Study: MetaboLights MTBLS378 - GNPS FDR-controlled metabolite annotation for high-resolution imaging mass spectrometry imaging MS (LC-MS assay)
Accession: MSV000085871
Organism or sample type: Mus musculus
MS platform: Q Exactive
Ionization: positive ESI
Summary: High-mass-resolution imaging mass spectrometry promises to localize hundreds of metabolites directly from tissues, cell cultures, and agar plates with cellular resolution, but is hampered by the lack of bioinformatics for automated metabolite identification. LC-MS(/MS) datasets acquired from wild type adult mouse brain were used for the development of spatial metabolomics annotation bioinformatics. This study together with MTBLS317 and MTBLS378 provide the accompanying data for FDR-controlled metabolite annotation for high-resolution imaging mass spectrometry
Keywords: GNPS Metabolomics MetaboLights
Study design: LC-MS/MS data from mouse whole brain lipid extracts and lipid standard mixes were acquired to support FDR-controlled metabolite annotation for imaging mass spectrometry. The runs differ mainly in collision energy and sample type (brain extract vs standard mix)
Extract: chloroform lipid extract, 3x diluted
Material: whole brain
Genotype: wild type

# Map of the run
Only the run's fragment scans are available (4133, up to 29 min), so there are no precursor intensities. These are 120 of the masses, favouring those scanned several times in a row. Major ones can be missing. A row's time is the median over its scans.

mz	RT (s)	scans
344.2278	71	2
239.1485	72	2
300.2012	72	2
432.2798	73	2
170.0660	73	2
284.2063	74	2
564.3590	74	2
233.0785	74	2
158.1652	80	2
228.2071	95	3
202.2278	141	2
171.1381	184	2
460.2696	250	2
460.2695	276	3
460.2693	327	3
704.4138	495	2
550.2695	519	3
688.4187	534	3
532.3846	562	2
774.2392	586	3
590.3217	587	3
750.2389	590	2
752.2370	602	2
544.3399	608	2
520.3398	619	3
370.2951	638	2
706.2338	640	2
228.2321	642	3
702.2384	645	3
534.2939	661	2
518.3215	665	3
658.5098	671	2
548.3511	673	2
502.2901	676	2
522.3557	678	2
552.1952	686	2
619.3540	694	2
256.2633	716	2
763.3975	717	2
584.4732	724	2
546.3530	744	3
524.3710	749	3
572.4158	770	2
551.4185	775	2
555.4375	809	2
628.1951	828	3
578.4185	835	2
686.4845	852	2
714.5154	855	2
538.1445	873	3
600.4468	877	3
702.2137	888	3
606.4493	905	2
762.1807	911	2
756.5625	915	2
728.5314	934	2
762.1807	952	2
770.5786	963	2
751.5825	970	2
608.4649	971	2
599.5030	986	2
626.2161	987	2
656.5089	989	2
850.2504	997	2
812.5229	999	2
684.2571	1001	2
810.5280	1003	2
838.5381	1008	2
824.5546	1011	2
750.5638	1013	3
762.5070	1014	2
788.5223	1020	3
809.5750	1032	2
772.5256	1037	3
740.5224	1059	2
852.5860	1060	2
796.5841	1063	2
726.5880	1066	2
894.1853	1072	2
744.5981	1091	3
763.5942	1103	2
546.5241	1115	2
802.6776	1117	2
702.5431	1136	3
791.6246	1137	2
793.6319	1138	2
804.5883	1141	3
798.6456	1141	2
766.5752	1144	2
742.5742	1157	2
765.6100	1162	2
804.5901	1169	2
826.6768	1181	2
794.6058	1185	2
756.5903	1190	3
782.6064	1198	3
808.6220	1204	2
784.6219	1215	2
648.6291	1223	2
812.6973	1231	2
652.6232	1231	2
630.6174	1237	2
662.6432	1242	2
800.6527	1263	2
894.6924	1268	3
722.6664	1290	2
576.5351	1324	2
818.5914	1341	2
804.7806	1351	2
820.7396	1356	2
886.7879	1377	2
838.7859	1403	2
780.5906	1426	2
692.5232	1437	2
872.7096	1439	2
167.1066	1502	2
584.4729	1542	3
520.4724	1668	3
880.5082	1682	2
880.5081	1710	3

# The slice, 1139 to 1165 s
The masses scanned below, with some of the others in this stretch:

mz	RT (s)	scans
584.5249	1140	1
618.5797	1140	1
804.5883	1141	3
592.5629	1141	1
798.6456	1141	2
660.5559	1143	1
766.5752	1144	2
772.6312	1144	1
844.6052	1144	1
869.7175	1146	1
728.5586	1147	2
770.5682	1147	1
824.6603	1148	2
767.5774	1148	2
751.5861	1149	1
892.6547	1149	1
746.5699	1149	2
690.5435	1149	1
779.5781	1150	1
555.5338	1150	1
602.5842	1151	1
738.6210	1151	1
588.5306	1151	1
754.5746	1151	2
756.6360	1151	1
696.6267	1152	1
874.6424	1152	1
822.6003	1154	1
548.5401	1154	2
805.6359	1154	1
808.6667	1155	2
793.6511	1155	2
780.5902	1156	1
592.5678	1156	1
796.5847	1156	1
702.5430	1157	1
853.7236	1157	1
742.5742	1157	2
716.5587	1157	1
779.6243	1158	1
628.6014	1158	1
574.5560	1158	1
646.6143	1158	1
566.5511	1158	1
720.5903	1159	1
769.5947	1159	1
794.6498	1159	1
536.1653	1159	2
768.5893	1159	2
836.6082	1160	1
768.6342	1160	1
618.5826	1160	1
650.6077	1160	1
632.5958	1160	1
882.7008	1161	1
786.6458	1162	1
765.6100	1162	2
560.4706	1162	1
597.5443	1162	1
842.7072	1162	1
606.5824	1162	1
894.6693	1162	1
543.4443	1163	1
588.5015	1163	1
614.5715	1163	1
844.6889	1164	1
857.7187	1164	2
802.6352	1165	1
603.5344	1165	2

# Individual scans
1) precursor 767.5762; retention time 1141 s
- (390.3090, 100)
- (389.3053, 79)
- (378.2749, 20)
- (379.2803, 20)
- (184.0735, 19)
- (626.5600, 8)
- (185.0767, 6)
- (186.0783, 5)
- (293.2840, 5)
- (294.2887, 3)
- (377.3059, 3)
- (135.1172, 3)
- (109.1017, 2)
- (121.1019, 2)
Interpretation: Tentative composition C44H81NO7P+. The selected precursor is its M+1 isotope peak.

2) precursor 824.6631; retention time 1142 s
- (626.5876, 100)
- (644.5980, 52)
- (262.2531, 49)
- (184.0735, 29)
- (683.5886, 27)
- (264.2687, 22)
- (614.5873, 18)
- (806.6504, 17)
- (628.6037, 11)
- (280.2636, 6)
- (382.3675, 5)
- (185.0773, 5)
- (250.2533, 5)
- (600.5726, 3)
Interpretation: Ion C48H90NO9+, likely [M+H]+ of C48H89NO9; structure open. A better scan would help confirm this.
Peak formulas, by exact mass:
- 250.2533 = C17H32N+
- 262.2531 = C18H32N+
- 264.2687 = C18H34N+
- 280.2636 = C18H34NO+
- 382.3675 = C24H48NO2+
- 614.5873 = C41H76NO2+
- 626.5876 = C42H76NO2+
- 628.6037 = C42H78NO2+
- 644.5980 = C42H78NO3+
- 806.6504 = C48H88NO8+

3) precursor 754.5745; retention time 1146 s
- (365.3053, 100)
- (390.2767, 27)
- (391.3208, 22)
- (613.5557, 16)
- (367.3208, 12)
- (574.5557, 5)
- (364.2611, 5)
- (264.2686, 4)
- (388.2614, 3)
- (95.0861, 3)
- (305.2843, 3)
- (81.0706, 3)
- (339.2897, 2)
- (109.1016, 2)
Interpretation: Ion C43H81NO7P+, likely [M+H]+ of C43H80NO7P; structure open.
Peak formulas, by exact mass:
- 364.2611 = C18H39NO4P+
- 365.3053 = C23H41O3+
- 367.3208 = C23H43O3+
- 390.2767 = C20H41NO4P+
- 391.3208 = C25H43O3+
- 574.5557 = C38H72NO2+
- 613.5557 = C41H73O3+

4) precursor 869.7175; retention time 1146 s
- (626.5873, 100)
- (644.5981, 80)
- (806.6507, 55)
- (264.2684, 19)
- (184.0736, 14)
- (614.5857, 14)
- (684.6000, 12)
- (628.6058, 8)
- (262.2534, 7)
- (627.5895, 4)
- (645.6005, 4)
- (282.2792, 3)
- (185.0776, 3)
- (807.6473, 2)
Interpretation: Tentatively the lipid HexCer 44:3;O3 (C50H93NO9, [M+NH4]+).
Peak formulas, by exact mass:
- 262.2534 = C18H32N+
- 264.2684 = C18H34N+
- 614.5857 = C41H76NO2+
- 628.6058 = C42H78NO2+
- 644.5981 = C42H78NO3+
- 806.6507 = C48H88NO8+

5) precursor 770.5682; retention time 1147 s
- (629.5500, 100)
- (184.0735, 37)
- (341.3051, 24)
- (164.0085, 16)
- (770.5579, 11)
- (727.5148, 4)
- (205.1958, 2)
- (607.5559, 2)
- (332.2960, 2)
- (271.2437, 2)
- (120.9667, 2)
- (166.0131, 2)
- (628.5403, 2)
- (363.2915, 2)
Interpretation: The ion is C43H81NO8P+.
Peak formulas, by exact mass:
- 341.3051 = C21H41O3+
- 629.5500 = C41H73O4+

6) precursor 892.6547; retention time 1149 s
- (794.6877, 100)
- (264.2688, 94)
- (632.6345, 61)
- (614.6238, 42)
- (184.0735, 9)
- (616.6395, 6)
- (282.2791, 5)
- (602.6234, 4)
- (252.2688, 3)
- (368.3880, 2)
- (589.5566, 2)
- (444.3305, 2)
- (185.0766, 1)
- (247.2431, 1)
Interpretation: Ion C48H94NO11S+, likely [M+H]+ of C48H93NO11S; structure open.
Peak formulas, by exact mass:
- 264.2688 = C18H34N+
- 282.2791 = C18H36NO+
- 602.6234 = C41H80NO+
- 614.6238 = C42H80NO+
- 616.6395 = C42H82NO+
- 632.6345 = C42H82NO2+
- 794.6877 = C48H92NO7+

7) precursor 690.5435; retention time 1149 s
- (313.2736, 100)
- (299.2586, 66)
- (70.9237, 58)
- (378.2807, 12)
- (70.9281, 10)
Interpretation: Ion C38H77NO7P+, likely [M+H]+ of C38H76NO7P; structure open.
Peak formulas, by exact mass:
- 299.2586 = C18H35O3+
- 313.2736 = C19H37O3+
- 378.2807 = C26H36NO+

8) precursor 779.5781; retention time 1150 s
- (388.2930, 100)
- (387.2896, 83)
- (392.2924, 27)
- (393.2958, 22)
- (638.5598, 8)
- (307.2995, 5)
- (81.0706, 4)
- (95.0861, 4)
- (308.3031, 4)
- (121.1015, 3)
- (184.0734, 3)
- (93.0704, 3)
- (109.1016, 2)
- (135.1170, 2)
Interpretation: Tentative composition C45H81NO7P+. The selected precursor is its M+1 isotope peak.

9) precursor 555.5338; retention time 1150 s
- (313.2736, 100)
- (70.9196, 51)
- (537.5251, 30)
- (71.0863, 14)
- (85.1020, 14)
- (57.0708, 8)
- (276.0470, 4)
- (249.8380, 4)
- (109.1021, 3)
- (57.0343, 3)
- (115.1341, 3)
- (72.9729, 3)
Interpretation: The ion is C35H71O4+. Likely class: Glycerolipids.
Peak formulas, by exact mass:
- 57.0708 = C4H9+
- 71.0863 = C5H11+
- 85.1020 = C6H13+
- 313.2736 = C19H37O3+
- 537.5251 = C35H69O3+

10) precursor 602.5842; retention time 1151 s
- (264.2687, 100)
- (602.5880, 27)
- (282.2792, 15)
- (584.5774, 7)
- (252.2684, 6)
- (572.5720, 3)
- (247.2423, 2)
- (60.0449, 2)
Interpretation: The ion is C40H76NO2+.
Peak formulas, by exact mass:
- 252.2684 = C17H34N+
- 264.2687 = C18H34N+
- 282.2792 = C18H36NO+
- 584.5774 = C40H74NO+
- 602.5880 = C40H76NO2+ (precursor)

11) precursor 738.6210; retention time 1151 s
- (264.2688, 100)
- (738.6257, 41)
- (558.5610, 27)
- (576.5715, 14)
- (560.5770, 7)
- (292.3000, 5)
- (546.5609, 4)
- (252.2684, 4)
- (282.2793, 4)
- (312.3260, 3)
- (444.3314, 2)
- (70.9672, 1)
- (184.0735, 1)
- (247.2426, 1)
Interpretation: The ion is C44H84NO7+. Likely class: Sphingolipids.
Peak formulas, by exact mass:
- 264.2688 = C18H34N+
- 292.3000 = C20H38N+
- 546.5609 = C37H72NO+
- 558.5610 = C38H72NO+
- 560.5770 = C38H74NO+
- 576.5715 = C38H74NO2+
- 738.6257 = C44H84NO7+ (precursor)

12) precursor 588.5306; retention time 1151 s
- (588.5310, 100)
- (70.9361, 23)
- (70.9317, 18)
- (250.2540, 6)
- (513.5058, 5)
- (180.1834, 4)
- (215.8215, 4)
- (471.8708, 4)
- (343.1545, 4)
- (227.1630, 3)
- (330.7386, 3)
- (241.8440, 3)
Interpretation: Likely inorganic or metal-containing ion.

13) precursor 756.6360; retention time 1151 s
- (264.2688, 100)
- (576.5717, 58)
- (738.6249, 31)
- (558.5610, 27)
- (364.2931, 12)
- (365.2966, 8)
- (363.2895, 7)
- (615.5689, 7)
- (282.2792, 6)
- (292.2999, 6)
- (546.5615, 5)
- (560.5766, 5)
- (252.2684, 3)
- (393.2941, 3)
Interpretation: Lipid: HexCer 18:1;O2/20:0 (C44H85NO8, [M+H]+).
Peak formulas, by exact mass:
- 264.2688 = C18H34N+
- 282.2792 = C18H36NO+
- 292.2999 = C20H38N+
- 363.2895 = C23H39O3+
- 546.5615 = C37H72NO+
- 558.5610 = C38H72NO+
- 560.5766 = C38H74NO+
- 576.5717 = C38H74NO2+
- 615.5689 = C41H75O3+
- 738.6249 = C44H84NO7+

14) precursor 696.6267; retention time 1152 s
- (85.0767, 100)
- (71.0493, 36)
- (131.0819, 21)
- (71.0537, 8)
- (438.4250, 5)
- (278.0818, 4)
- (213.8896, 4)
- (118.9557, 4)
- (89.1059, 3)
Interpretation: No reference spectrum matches. No confident formula. Fragments with one fitting formula: 131.0819 C5H11N2O2+, 85.0767 C4H9N2+, 71.0493 C4H7O+.

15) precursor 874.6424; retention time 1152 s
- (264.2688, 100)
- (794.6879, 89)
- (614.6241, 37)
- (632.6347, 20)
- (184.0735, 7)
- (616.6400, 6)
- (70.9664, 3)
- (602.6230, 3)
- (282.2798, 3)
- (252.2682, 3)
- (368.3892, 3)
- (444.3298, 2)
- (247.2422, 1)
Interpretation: Appears at about the same time as scan 6, and together they fit one molecule, C48H93NO11S, as [M+H]+ there and [M+H-H2O]+ here. Tentatively the lipid SHexCer 42:1;O2 (C48H93NO11S, [M+H-H2O]+).
Peak formulas, by exact mass:
- 264.2688 = C18H34N+
- 614.6241 = C42H80NO+
- 616.6400 = C42H82NO+
- 632.6347 = C42H82NO2+
- 794.6879 = C48H92NO7+

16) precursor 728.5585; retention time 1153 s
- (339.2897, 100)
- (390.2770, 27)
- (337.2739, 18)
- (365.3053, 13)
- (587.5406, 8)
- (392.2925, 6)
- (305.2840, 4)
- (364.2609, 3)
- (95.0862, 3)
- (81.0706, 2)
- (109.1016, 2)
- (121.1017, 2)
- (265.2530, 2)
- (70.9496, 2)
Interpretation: Ion C41H79NO7P+, likely [M+H]+ of C41H78NO7P; structure open.
Peak formulas, by exact mass:
- 305.2840 = C21H37O+
- 337.2739 = C21H37O3+
- 339.2897 = C21H39O3+
- 365.3053 = C23H41O3+
- 390.2770 = C20H41NO4P+
- 392.2925 = C20H43NO4P+
- 587.5406 = C39H71O3+

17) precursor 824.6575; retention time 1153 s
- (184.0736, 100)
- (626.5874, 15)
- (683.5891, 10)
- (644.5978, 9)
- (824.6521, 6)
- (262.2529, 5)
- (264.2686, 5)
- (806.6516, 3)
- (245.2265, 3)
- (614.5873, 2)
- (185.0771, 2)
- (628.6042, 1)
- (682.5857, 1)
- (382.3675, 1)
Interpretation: ether phosphatidylcholine; PC O-40:4; C48H90NO7P; [M+H]+. Only the total of carbons and double bonds is known.
Peak formulas, by exact mass:
- 262.2529 = C18H32N+
- 264.2686 = C18H34N+
- 626.5874 = C42H76NO2+
- 644.5978 = C42H78NO3+
- 824.6521 = C48H91NO7P+ (precursor)

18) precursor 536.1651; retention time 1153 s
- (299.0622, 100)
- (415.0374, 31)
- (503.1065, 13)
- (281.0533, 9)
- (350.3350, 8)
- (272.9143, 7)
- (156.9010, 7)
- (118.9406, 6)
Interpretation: Likely siloxane background ion.

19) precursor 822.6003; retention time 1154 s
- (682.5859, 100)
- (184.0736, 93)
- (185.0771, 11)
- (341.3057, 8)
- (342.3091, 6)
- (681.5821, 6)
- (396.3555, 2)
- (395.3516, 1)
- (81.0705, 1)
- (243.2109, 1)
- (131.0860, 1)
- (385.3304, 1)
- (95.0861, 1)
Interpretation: The ion is C47H85NO8P+.

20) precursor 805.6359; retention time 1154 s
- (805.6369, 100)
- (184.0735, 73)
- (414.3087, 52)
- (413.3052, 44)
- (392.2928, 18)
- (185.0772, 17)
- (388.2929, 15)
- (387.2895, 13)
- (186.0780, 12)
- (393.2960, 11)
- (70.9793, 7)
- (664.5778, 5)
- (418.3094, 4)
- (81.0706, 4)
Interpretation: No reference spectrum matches. No confident formula. Fragments with one fitting formula: 81.0706 C6H9+.

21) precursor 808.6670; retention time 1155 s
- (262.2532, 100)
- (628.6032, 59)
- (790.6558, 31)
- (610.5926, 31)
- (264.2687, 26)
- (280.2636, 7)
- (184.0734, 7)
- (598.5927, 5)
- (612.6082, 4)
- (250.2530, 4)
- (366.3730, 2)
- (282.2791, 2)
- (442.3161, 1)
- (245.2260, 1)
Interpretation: Tentatively the lipid HexCer 42:3;O2 (C48H89NO8, [M+H]+).
Peak formulas, by exact mass:
- 262.2532 = C18H32N+
- 264.2687 = C18H34N+
- 280.2636 = C18H34NO+
- 598.5927 = C41H76NO+
- 610.5926 = C42H76NO+
- 612.6082 = C42H78NO+
- 628.6032 = C42H78NO2+
- 790.6558 = C48H88NO7+

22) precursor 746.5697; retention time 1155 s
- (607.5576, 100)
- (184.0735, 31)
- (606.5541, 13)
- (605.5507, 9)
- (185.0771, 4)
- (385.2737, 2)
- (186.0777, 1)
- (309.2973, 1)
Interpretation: The ion is C41H81NO8P+.
Peak formulas, by exact mass:
- 605.5507 = C39H73O4+

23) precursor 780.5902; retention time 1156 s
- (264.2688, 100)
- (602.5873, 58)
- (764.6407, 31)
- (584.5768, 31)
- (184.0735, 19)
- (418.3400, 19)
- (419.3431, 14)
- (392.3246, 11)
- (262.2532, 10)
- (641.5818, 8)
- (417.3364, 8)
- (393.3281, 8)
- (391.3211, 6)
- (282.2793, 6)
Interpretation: Tentative composition C45H83NO7P+.
Peak formulas, by exact mass:
- 262.2532 = C18H32N+
- 264.2688 = C18H34N+
- 282.2793 = C18H36NO+
- 391.3211 = C25H43O3+
- 417.3364 = C27H45O3+
- 584.5768 = C40H74NO+
- 602.5873 = C40H76NO2+

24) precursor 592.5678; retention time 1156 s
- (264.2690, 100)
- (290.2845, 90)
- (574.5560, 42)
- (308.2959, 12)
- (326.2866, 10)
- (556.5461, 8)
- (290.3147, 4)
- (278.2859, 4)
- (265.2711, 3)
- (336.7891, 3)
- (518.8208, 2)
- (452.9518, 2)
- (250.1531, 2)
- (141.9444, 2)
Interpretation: Tentatively the lipid Cer 38:2;O2 (C38H73NO3, [M+H]+).
Peak formulas, by exact mass:
- 264.2690 = C18H34N+
- 290.2845 = C20H36N+
- 308.2959 = C20H38NO+
- 556.5461 = C38H70NO+
- 574.5560 = C38H72NO2+

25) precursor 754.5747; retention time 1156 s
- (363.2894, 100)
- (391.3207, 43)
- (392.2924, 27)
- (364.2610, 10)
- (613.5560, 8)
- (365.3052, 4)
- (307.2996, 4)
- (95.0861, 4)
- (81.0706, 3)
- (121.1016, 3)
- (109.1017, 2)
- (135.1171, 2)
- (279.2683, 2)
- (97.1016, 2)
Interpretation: Tentatively the lipid PE O-38:4 (C43H80NO7P, [M+H]+).
Peak formulas, by exact mass:
- 307.2996 = C21H39O+
- 363.2894 = C23H39O3+
- 364.2610 = C18H39NO4P+
- 365.3052 = C23H41O3+
- 391.3207 = C25H43O3+
- 392.2924 = C20H43NO4P+
- 613.5560 = C41H73O3+

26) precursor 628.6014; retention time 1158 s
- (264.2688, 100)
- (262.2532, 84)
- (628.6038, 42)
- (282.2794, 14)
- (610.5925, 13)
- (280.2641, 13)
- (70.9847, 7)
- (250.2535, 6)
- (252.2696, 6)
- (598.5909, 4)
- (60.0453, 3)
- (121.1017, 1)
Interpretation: The ion is C42H78NO2+.
Peak formulas, by exact mass:
- 250.2535 = C17H32N+
- 252.2696 = C17H34N+
- 262.2532 = C18H32N+
- 264.2688 = C18H34N+
- 280.2641 = C18H34NO+
- 282.2794 = C18H36NO+
- 598.5909 = C41H76NO+
- 610.5925 = C42H76NO+
- 628.6038 = C42H78NO2+ (precursor)

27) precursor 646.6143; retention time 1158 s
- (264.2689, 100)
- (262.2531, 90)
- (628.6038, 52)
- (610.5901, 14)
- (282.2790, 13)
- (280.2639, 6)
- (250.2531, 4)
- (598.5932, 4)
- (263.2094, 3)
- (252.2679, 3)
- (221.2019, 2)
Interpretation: Cer 42:3;O2, C42H79NO3, [M+H]+; ceramide by its class-specific fragments.
Peak formulas, by exact mass:
- 250.2531 = C17H32N+
- 262.2531 = C18H32N+
- 264.2689 = C18H34N+
- 280.2639 = C18H34NO+
- 282.2790 = C18H36NO+
- 610.5901 = C42H76NO+
- 628.6038 = C42H78NO2+

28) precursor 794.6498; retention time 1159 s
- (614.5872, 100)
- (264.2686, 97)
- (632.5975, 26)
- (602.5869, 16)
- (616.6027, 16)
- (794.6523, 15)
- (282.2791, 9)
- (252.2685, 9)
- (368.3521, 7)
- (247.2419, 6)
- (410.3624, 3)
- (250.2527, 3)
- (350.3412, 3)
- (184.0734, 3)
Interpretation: HexCer 18:1;O2/23:2, C47H87NO8, [M+H]+; hexosylceramide by its class-specific fragments.
Peak formulas, by exact mass:
- 247.2419 = C18H31+
- 252.2685 = C17H34N+
- 264.2686 = C18H34N+
- 282.2791 = C18H36NO+
- 368.3521 = C23H46NO2+
- 602.5869 = C40H76NO2+
- 614.5872 = C41H76NO2+
- 616.6027 = C41H78NO2+
- 632.5975 = C41H78NO3+
- 794.6523 = C47H88NO8+ (precursor)

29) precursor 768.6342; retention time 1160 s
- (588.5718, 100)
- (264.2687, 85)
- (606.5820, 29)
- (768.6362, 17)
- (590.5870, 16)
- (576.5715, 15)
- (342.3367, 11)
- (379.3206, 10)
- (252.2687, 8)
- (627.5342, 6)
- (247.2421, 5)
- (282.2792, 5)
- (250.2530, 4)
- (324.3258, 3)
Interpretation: Lipid: HexCer 18:1;O2/21:1 (C45H85NO8, [M+H]+). Double-bond positions are not determined.
Peak formulas, by exact mass:
- 247.2421 = C18H31+
- 252.2687 = C17H34N+
- 264.2687 = C18H34N+
- 282.2792 = C18H36NO+
- 342.3367 = C21H44NO2+
- 379.3206 = C24H43O3+
- 576.5715 = C38H74NO2+
- 588.5718 = C39H74NO2+
- 590.5870 = C39H76NO2+
- 606.5820 = C39H76NO3+
- 768.6362 = C45H86NO8+ (precursor)

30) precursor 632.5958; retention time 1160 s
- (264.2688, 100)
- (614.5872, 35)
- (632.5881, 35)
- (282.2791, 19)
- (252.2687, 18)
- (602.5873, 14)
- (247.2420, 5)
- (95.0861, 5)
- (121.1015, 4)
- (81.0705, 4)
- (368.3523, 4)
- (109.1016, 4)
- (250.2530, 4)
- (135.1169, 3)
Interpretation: Lipid: Cer 18:1;O2/23:2 (C41H77NO3, [M+H]+).
Peak formulas, by exact mass:
- 95.0861 = C7H11+
- 247.2420 = C18H31+
- 252.2687 = C17H34N+
- 264.2688 = C18H34N+
- 282.2791 = C18H36NO+
- 602.5873 = C40H76NO2+
- 614.5872 = C41H76NO2+

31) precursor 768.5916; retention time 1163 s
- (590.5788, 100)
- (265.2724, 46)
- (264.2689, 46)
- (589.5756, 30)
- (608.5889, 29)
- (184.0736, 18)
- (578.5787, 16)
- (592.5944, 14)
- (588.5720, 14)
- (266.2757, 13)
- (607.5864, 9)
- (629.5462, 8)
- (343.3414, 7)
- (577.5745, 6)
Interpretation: Tentative composition C44H83NO7P+.
Peak formulas, by exact mass:
- 264.2689 = C18H34N+
- 588.5720 = C39H74NO2+

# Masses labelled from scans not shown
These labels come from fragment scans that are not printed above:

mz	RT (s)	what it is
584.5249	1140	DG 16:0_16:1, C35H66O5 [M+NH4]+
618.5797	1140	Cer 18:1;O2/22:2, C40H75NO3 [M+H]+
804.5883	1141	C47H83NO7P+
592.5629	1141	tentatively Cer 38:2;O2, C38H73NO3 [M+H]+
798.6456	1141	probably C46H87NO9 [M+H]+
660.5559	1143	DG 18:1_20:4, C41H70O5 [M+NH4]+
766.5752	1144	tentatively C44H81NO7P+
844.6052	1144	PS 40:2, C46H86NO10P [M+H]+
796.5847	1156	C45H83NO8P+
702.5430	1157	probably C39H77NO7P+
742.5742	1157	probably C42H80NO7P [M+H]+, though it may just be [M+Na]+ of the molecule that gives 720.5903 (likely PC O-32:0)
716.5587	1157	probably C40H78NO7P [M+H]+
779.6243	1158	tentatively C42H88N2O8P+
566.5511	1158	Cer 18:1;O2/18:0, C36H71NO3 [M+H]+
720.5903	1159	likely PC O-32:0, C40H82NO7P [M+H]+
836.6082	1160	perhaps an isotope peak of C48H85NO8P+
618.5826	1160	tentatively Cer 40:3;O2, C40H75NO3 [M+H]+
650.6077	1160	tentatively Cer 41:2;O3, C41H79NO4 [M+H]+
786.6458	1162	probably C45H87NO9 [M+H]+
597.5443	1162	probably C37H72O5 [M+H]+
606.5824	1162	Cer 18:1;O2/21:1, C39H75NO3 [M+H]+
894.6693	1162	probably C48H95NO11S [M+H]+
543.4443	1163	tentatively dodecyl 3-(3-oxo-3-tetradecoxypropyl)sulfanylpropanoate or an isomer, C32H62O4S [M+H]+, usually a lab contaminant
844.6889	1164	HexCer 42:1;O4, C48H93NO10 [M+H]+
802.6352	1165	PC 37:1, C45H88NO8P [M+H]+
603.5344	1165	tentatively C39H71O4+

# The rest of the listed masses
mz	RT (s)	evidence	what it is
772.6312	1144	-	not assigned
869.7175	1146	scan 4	tentatively HexCer 44:3;O3, C50H93NO9 [M+NH4]+
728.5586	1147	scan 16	probably C41H78NO7P [M+H]+
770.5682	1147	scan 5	C43H81NO8P+
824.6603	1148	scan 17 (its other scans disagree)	PC O-40:4, C48H90NO7P [M+H]+
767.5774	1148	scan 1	perhaps an isotope peak of C44H81NO7P+
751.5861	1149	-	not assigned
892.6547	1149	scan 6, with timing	probably [M+H]+ of the molecule that gives 874.6424 (tentatively SHexCer 42:1;O2)
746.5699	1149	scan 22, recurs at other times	C41H81NO8P+ (perhaps background, or a peak's tail)
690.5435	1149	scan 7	probably C38H76NO7P [M+H]+
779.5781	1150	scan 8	perhaps an isotope peak of C45H81NO7P+
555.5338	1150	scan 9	C35H71O4+
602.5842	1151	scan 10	C40H76NO2+
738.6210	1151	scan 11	C44H84NO7+
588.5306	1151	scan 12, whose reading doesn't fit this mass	not assigned
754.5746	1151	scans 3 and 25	tentatively PE O-38:4, C43H80NO7P [M+H]+
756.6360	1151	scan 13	HexCer 18:1;O2/20:0, C44H85NO8 [M+H]+
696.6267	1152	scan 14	not assigned
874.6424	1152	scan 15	tentatively SHexCer 42:1;O2, C48H93NO11S [M+H-H2O]+
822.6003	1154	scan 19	probably C47H85NO8P+
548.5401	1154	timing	probably [M+H-H2O]+ of the molecule that gives 566.5511 (Cer 18:1;O2/18:0)
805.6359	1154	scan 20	not assigned
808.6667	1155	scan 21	tentatively HexCer 42:3;O2, C48H89NO8 [M+H]+
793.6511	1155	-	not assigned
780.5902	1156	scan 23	tentatively C45H83NO7P+
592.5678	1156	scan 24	tentatively Cer 38:2;O2, C38H73NO3 [M+H]+
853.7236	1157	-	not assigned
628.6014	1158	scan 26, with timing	probably [M+H-H2O]+ of the molecule that gives 646.6143 (Cer 42:3;O2)
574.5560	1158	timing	probably [M+H-H2O]+ of the molecule that gives 592.5678 (tentatively Cer 38:2;O2)
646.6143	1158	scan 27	Cer 42:3;O2, C42H79NO3 [M+H]+
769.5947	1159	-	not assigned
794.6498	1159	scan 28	HexCer 18:1;O2/23:2, C47H87NO8 [M+H]+
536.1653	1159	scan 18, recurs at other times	probably a siloxane background ion (perhaps background, or a peak's tail)
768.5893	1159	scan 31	tentatively C44H83NO7P+
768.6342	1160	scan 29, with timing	HexCer 18:1;O2/21:1, C45H85NO8 [M+H]+, though it may just be [M+H-H2O]+ of the molecule that gives 786.6458 (C45H87NO9)
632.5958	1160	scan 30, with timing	Cer 18:1;O2/23:2, C41H77NO3 [M+H]+, though it may just be [M+H-H2O]+ of the molecule that gives 650.6077 (tentatively Cer 41:2;O3)
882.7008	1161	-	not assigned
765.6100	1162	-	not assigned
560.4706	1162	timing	probably [M+NH4]+ of the molecule that gives 543.4443 (C32H62O4S), usually a lab contaminant
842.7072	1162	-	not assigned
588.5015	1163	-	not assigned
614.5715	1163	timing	probably [M+NH4]+ of the molecule that gives 597.5443 (C37H72O5)
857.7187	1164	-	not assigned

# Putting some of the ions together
- At 1152 s, 2 masses probably come from one molecule, tentatively SHexCer 42:1;O2 (C48H93NO11S): 874.6424 [M+H-H2O]+ and 892.6547 [M+H]+.
- At 1156 s, 2 masses probably come from one molecule, tentatively Cer 38:2;O2 (C38H73NO3): 592.5678 [M+H]+ and 574.5560 [M+H-H2O]+.
- At 1158 s, 2 masses probably come from one molecule, Cer 42:3;O2 (C42H79NO3): 646.6143 [M+H]+ and 628.6014 [M+H-H2O]+.
- At 1158 s, 2 masses probably come from one molecule, Cer 18:1;O2/18:0 (C36H71NO3): 566.5511 [M+H]+ and 548.5401 [M+H-H2O]+.
- At 1162 s, 2 masses probably come from one molecule, C37H72O5: 597.5443 [M+H]+ and 614.5715 [M+NH4]+.
- At 1163 s, 2 masses probably come from one molecule, tentatively dodecyl 3-(3-oxo-3-tetradecoxypropyl)sulfanylpropanoate or an isomer (C32H62O4S), usually a lab contaminant: 543.4443 [M+H]+ and 560.4706 [M+NH4]+.